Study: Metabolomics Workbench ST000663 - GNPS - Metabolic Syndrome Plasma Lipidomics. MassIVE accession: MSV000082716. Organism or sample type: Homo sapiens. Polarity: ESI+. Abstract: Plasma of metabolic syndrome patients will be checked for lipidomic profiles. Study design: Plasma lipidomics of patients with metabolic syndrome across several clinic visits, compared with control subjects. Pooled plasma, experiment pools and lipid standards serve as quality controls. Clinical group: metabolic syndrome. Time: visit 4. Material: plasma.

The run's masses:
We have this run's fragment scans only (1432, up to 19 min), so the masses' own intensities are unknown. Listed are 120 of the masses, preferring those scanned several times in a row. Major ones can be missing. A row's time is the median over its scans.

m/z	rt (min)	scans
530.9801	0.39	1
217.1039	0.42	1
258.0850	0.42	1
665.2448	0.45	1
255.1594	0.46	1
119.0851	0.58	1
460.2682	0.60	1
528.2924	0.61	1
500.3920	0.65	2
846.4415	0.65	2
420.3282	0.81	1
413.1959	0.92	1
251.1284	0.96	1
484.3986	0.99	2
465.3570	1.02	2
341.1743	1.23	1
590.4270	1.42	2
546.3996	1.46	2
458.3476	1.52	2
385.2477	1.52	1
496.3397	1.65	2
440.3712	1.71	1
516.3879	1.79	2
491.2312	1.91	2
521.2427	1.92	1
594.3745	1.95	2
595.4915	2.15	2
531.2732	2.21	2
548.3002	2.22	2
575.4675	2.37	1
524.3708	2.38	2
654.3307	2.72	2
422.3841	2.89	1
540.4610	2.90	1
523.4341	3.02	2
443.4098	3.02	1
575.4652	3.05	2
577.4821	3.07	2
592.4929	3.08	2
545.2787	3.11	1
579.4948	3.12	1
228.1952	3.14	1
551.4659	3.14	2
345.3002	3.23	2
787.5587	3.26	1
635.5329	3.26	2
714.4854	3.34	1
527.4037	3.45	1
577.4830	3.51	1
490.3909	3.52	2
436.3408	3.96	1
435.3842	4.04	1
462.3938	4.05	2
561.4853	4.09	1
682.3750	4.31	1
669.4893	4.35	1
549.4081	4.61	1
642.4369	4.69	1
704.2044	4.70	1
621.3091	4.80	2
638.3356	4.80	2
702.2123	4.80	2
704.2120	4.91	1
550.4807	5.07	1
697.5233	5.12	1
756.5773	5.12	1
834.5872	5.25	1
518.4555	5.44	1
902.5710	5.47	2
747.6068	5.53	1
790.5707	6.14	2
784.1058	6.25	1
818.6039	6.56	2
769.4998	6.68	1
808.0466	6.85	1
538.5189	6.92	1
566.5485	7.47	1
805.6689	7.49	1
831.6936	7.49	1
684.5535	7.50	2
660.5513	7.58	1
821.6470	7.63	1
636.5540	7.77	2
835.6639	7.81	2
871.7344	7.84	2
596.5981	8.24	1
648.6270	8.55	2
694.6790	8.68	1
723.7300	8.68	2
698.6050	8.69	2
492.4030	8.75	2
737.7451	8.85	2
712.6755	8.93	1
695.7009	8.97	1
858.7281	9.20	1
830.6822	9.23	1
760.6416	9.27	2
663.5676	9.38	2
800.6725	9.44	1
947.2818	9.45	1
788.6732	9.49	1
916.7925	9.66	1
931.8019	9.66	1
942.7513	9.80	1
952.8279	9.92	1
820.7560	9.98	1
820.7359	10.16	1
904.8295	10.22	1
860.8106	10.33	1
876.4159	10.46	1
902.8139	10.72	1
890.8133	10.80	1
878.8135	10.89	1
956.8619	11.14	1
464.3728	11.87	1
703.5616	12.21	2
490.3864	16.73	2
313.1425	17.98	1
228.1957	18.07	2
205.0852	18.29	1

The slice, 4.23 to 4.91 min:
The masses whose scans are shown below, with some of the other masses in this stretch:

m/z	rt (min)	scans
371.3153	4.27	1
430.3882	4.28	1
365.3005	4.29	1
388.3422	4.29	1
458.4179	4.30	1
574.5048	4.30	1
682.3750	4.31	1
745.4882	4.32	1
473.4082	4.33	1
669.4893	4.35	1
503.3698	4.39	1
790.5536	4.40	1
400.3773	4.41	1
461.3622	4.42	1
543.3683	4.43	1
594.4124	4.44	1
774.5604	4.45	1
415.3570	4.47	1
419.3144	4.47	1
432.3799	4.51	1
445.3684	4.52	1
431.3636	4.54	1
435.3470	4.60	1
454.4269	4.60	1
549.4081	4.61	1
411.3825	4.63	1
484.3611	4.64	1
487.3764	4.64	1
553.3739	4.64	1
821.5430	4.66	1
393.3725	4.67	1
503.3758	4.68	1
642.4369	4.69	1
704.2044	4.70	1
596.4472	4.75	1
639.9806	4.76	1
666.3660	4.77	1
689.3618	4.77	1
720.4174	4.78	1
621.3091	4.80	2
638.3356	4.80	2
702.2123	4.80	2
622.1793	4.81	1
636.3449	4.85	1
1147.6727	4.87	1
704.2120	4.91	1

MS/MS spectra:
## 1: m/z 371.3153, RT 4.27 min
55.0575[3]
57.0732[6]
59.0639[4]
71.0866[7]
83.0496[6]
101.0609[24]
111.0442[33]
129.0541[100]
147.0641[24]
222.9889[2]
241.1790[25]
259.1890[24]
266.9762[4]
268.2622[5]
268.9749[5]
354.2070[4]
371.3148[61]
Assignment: The ion is C22H43O4+. (p = 1.00). Likely class: Fatty Acyls.
Fragment ions:
  71.0866 C5H11+
  83.0496 C5H7O+
  111.0442 C6H7O2+
  129.0541 C6H9O3+
  147.0641 C6H11O4+
  241.1790 C14H25O3+
  259.1890 C14H27O4+
  371.3148 precursor

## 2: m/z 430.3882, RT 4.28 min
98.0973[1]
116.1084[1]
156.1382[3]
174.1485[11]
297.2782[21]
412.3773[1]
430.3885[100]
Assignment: Ion C25H52NO4+, likely [M+H]+ of C25H51NO4; structure open. (p = 0.98). Likely class: Fatty Acyls.
Chance of each structure for C25H51NO4 [M+H]+:
  CCCCCCCCCCCCCCCC(=O)OC(C)CN(CC(C)O)CC(C)O (in silico), p=17%
  something else, p=83%
Fragment ions:
  98.0973 C6H12N+
  156.1382 C9H18NO+
  174.1485 C9H20NO2+
  297.2782 C19H37O2+
  412.3773 C25H50NO3+ (loss of H2O)
  430.3885 precursor

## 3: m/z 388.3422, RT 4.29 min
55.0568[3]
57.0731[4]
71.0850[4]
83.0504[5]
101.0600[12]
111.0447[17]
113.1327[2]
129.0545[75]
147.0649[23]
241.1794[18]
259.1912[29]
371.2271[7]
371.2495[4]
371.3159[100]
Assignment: [M+NH4]+ of C22H42O4; probably Di(2-ethylhexyl) adipate, CCCCC(CC)COC(=O)CCCCC(=O)OCC(CC)CCCC or a near isomer. (p = 0.74). Likely class: Fatty Acyls.
Chance of each structure for C22H42O4 [M+NH4]+:
  Di(2-ethylhexyl) adipate, CCCCC(CC)COC(=O)CCCCC(=O)OCC(CC)CCCC, p=45%
  Dioctyl adipate, CCCCCCCCOC(=O)CCCCC(=O)OCCCCCCCC, p=7%
  something else, p=48%
Fragment ions:
  101.0600 C5H9O2+
  111.0447 C6H7O2+
  129.0545 C6H9O3+
  147.0649 C6H11O4+
  259.1912 C14H27O4+
  371.3159 C22H43O4+ (loss of NH3)

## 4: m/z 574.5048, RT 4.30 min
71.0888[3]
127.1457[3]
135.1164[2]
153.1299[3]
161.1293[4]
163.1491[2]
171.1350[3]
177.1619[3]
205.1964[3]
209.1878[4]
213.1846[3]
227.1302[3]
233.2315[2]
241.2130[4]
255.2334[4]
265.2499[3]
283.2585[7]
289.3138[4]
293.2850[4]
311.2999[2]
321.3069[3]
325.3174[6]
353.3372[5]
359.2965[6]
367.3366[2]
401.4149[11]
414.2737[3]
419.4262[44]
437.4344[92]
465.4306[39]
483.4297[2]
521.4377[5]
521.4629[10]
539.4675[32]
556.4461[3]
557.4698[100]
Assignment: Precursor loses H2O + NH3 to 539.4675.

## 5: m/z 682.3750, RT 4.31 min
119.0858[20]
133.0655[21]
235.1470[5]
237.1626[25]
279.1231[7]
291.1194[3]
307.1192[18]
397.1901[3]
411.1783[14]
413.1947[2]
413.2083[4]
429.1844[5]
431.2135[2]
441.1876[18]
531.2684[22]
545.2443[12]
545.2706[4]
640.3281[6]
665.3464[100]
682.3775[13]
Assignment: Fragments with one fitting formula: 119.0858 C9H11+.

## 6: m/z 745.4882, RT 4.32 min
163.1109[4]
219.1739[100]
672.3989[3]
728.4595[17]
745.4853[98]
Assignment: Tentatively CC(C)(C)c1cc(Cn2c(=O)n(Cc3cc(C(C)(C)C)c(O)c(C(C)(C)C)c3)c(=O)n(Cc3cc(C(C)(C)C)c(O)c(C(C)(C)C)c3)c2=O)ccc1O (C44H61N3O6, [M+NH4]+). (p = 0.67). Likely class: Benzene and substituted derivatives.
Chance of each structure for C44H61N3O6 [M+NH4]+:
  CC(C)(C)c1cc(Cn2c(=O)n(Cc3cc(C(C)(C)C)c(O)c(C(C)(C)C)c3)c(=O)n(Cc3cc(C(C)(C)C)c(O)c(C(C)(C)C)c3)c2=O)ccc1O, p=67%
  something else, p=33%
Fragment ions:
  163.1109 C11H15O+
  219.1739 C15H23O+
  728.4595 C44H62N3O6+ (loss of NH3)
  745.4853 precursor

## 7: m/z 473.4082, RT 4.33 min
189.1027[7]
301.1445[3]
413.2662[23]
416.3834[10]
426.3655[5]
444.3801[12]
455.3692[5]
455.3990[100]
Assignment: The ion is C30H53N2O2+. A better scan would help confirm this. (p = 0.96).
Fragment ions:
  189.1027 C11H13N2O+
  455.3990 C30H51N2O+ (loss of H2O)

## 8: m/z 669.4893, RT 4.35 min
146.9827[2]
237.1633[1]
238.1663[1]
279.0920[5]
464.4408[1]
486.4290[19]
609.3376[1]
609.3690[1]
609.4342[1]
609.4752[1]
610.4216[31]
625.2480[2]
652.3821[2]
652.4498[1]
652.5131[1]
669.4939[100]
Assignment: Tentatively the lipid SM 30:1;O2 (C35H71N2O6P, [M+Na]+). (p = 0.52).
Fragment ions:
  146.9827 C2H5NaO4P+
  610.4216 C32H62NNaO6P+ (loss of C3H9N)
  669.4939 precursor

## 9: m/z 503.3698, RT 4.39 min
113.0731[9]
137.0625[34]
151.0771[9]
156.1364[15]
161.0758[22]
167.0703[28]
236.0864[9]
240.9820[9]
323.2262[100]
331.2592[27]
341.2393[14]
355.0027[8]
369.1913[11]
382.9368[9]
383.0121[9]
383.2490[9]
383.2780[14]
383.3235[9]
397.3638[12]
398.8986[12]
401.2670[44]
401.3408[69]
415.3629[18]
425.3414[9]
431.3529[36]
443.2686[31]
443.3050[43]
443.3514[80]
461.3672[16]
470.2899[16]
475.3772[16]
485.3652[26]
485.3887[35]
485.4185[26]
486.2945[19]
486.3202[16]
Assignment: Precursor loses CO to 475.3772, C2H4O2 to 443.3514.

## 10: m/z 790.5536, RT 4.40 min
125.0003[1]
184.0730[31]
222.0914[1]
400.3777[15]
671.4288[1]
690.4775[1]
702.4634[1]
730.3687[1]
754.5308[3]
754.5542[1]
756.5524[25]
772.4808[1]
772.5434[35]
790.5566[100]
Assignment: Tentative composition C42H81NO10P+. (p = 0.69).
Fragment ions:
  184.0730 C5H15NO4P+
  400.3777 C24H50NO3+
  772.5434 C42H79NO9P+ (loss of H2O)
  790.5566 precursor

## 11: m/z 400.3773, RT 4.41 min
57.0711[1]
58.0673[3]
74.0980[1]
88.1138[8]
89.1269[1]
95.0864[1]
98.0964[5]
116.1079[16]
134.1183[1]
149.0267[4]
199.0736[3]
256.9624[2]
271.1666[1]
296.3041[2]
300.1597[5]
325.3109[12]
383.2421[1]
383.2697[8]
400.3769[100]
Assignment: Ion C24H50NO3+, likely [M+H]+ of C24H49NO3; structure open.

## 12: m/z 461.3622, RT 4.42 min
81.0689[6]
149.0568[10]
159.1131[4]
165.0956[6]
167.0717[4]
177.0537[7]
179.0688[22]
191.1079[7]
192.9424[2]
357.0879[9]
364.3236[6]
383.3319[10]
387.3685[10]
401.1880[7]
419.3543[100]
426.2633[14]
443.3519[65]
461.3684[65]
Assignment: Precursor loses H2O to 443.3519, C2H2O to 419.3543.

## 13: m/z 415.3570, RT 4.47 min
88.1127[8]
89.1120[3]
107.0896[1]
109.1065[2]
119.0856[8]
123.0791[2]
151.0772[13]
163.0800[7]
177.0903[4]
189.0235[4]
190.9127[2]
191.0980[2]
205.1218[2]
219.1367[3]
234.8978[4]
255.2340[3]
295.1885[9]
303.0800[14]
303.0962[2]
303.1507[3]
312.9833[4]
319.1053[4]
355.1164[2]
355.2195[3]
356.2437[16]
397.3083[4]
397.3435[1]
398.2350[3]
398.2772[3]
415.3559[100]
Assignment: Tentative composition C28H47O2+. This ion alone may not settle the call.

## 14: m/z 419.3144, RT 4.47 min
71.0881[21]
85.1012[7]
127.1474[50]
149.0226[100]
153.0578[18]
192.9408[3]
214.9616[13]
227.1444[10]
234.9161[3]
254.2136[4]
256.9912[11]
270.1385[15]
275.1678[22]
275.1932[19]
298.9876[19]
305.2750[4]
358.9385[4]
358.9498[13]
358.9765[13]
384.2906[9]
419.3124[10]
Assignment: Ion C26H43O4+, likely [M+H]+ of C26H42O4; structure open.

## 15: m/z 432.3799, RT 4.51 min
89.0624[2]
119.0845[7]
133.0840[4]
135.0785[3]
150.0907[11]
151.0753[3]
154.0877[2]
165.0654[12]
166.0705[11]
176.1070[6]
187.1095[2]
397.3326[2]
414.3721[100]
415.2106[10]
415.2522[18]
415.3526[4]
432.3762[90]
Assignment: Precursor loses H2O to 414.3721. Ranked ion formulas (unconfirmed): C28H50NO2+ 0.87. The first would be C28H49NO2 as [M+H]+. Assuming C28H50NO2+: fragments: 414.3721 C28H48NO+, 176.1070 C11H14NO+, 150.0907 C9H12NO+, 119.0845 C9H11+.

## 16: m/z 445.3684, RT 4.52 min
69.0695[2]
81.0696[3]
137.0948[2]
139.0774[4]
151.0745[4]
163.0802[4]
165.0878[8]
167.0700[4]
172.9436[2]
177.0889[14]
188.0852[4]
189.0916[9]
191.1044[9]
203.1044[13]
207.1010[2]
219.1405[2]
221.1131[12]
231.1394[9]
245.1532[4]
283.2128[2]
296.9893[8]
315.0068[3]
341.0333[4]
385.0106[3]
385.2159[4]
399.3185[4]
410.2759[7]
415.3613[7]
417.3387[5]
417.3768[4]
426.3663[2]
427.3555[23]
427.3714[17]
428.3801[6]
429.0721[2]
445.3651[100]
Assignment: Tentative composition C29H49O3+. A better scan would help confirm this.

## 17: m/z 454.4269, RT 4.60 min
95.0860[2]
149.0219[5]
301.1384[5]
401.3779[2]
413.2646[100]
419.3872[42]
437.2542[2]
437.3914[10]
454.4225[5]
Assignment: Ion C28H56NO3+, likely [M+NH4]+ of C28H52O3; structure open. Much of the strong signal is not assigned to this ion.

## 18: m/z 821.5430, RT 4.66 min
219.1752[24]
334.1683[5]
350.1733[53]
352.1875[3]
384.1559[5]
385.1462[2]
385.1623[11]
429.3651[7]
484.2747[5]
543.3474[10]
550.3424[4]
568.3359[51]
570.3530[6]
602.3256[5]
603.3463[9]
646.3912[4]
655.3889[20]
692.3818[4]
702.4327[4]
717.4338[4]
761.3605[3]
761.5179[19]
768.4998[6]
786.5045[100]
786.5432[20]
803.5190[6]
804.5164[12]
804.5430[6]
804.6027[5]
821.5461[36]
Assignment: Precursor loses NH3 to 804.5164, H2O + NH3 to 786.5045.

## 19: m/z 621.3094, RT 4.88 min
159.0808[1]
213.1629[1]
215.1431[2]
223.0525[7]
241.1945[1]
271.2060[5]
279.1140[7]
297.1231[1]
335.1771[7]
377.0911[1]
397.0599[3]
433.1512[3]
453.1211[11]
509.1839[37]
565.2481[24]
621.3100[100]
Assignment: Ion C33H51O7P2+, likely [M+H]+ of C33H50O7P2; structure open. (p = 0.95). Likely class: Benzene and substituted derivatives.
Fragment ions:
  215.1431 C15H19O+
  223.0525 C11H12O3P+
  271.2060 C19H27O+
  397.0599 C17H19O7P2+
  433.1512 C19H31O7P2+
  453.1211 C21H27O7P2+
  509.1839 C25H35O7P2+
  565.2481 C29H43O7P2+ (loss of C4H8)
  621.3100 precursor

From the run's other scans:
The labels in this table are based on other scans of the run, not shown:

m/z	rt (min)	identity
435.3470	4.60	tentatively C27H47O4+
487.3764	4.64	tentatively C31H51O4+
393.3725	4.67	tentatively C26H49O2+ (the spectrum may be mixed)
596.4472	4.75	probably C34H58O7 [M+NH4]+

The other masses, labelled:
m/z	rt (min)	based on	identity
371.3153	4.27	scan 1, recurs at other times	C22H43O4+ (perhaps background, or a peak's tail)
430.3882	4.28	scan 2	probably C25H51NO4 [M+H]+
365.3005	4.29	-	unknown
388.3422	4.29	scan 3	likely Di(2-ethylhexyl) adipate or an isomer, C22H42O4 [M+NH4]+, usually a lab contaminant
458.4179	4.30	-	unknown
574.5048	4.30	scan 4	unknown
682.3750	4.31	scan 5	unknown
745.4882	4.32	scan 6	tentatively CC(C)(C)c1cc(Cn2c(=O)n(Cc3cc(C(C)(C)C)c(O)c(C(C)(C)C)c3)c(=O)n(Cc3cc(C(C)(C)C)c(O)c(C(C)(C)C)c3)c2=O)ccc1O, C44H61N3O6 [M+NH4]+, usually a lab contaminant
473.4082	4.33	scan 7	probably C30H53N2O2+
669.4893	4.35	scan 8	tentatively SM 30:1;O2, C35H71N2O6P [M+Na]+
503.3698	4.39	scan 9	unknown
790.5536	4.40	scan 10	tentatively C42H81NO10P+
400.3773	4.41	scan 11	probably C24H49NO3 [M+H]+
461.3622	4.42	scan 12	unknown
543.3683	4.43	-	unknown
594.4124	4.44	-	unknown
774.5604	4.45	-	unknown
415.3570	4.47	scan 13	tentatively C28H47O2+
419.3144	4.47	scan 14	probably C26H42O4 [M+H]+
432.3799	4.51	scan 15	unknown
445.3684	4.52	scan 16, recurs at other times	tentatively C29H49O3+ (perhaps background, or a peak's tail)
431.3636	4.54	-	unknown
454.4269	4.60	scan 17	probably C28H52O3 [M+NH4]+ (the spectrum may be mixed)
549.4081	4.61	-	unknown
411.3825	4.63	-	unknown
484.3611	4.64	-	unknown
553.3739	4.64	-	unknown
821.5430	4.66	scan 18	unknown
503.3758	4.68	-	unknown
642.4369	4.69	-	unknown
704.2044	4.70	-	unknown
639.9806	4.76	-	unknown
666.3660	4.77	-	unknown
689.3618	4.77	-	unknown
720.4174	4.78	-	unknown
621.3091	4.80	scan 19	probably C33H50O7P2 [M+H]+
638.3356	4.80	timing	probably [M+NH4]+ of the molecule that gives 621.3091 (C33H50O7P2)
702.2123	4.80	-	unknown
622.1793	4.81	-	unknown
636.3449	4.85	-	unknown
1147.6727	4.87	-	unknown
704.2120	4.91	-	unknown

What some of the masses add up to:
- At 4.80 min, 2 masses probably come from one molecule, C33H50O7P2: 621.3091 [M+H]+ and 638.3356 [M+NH4]+.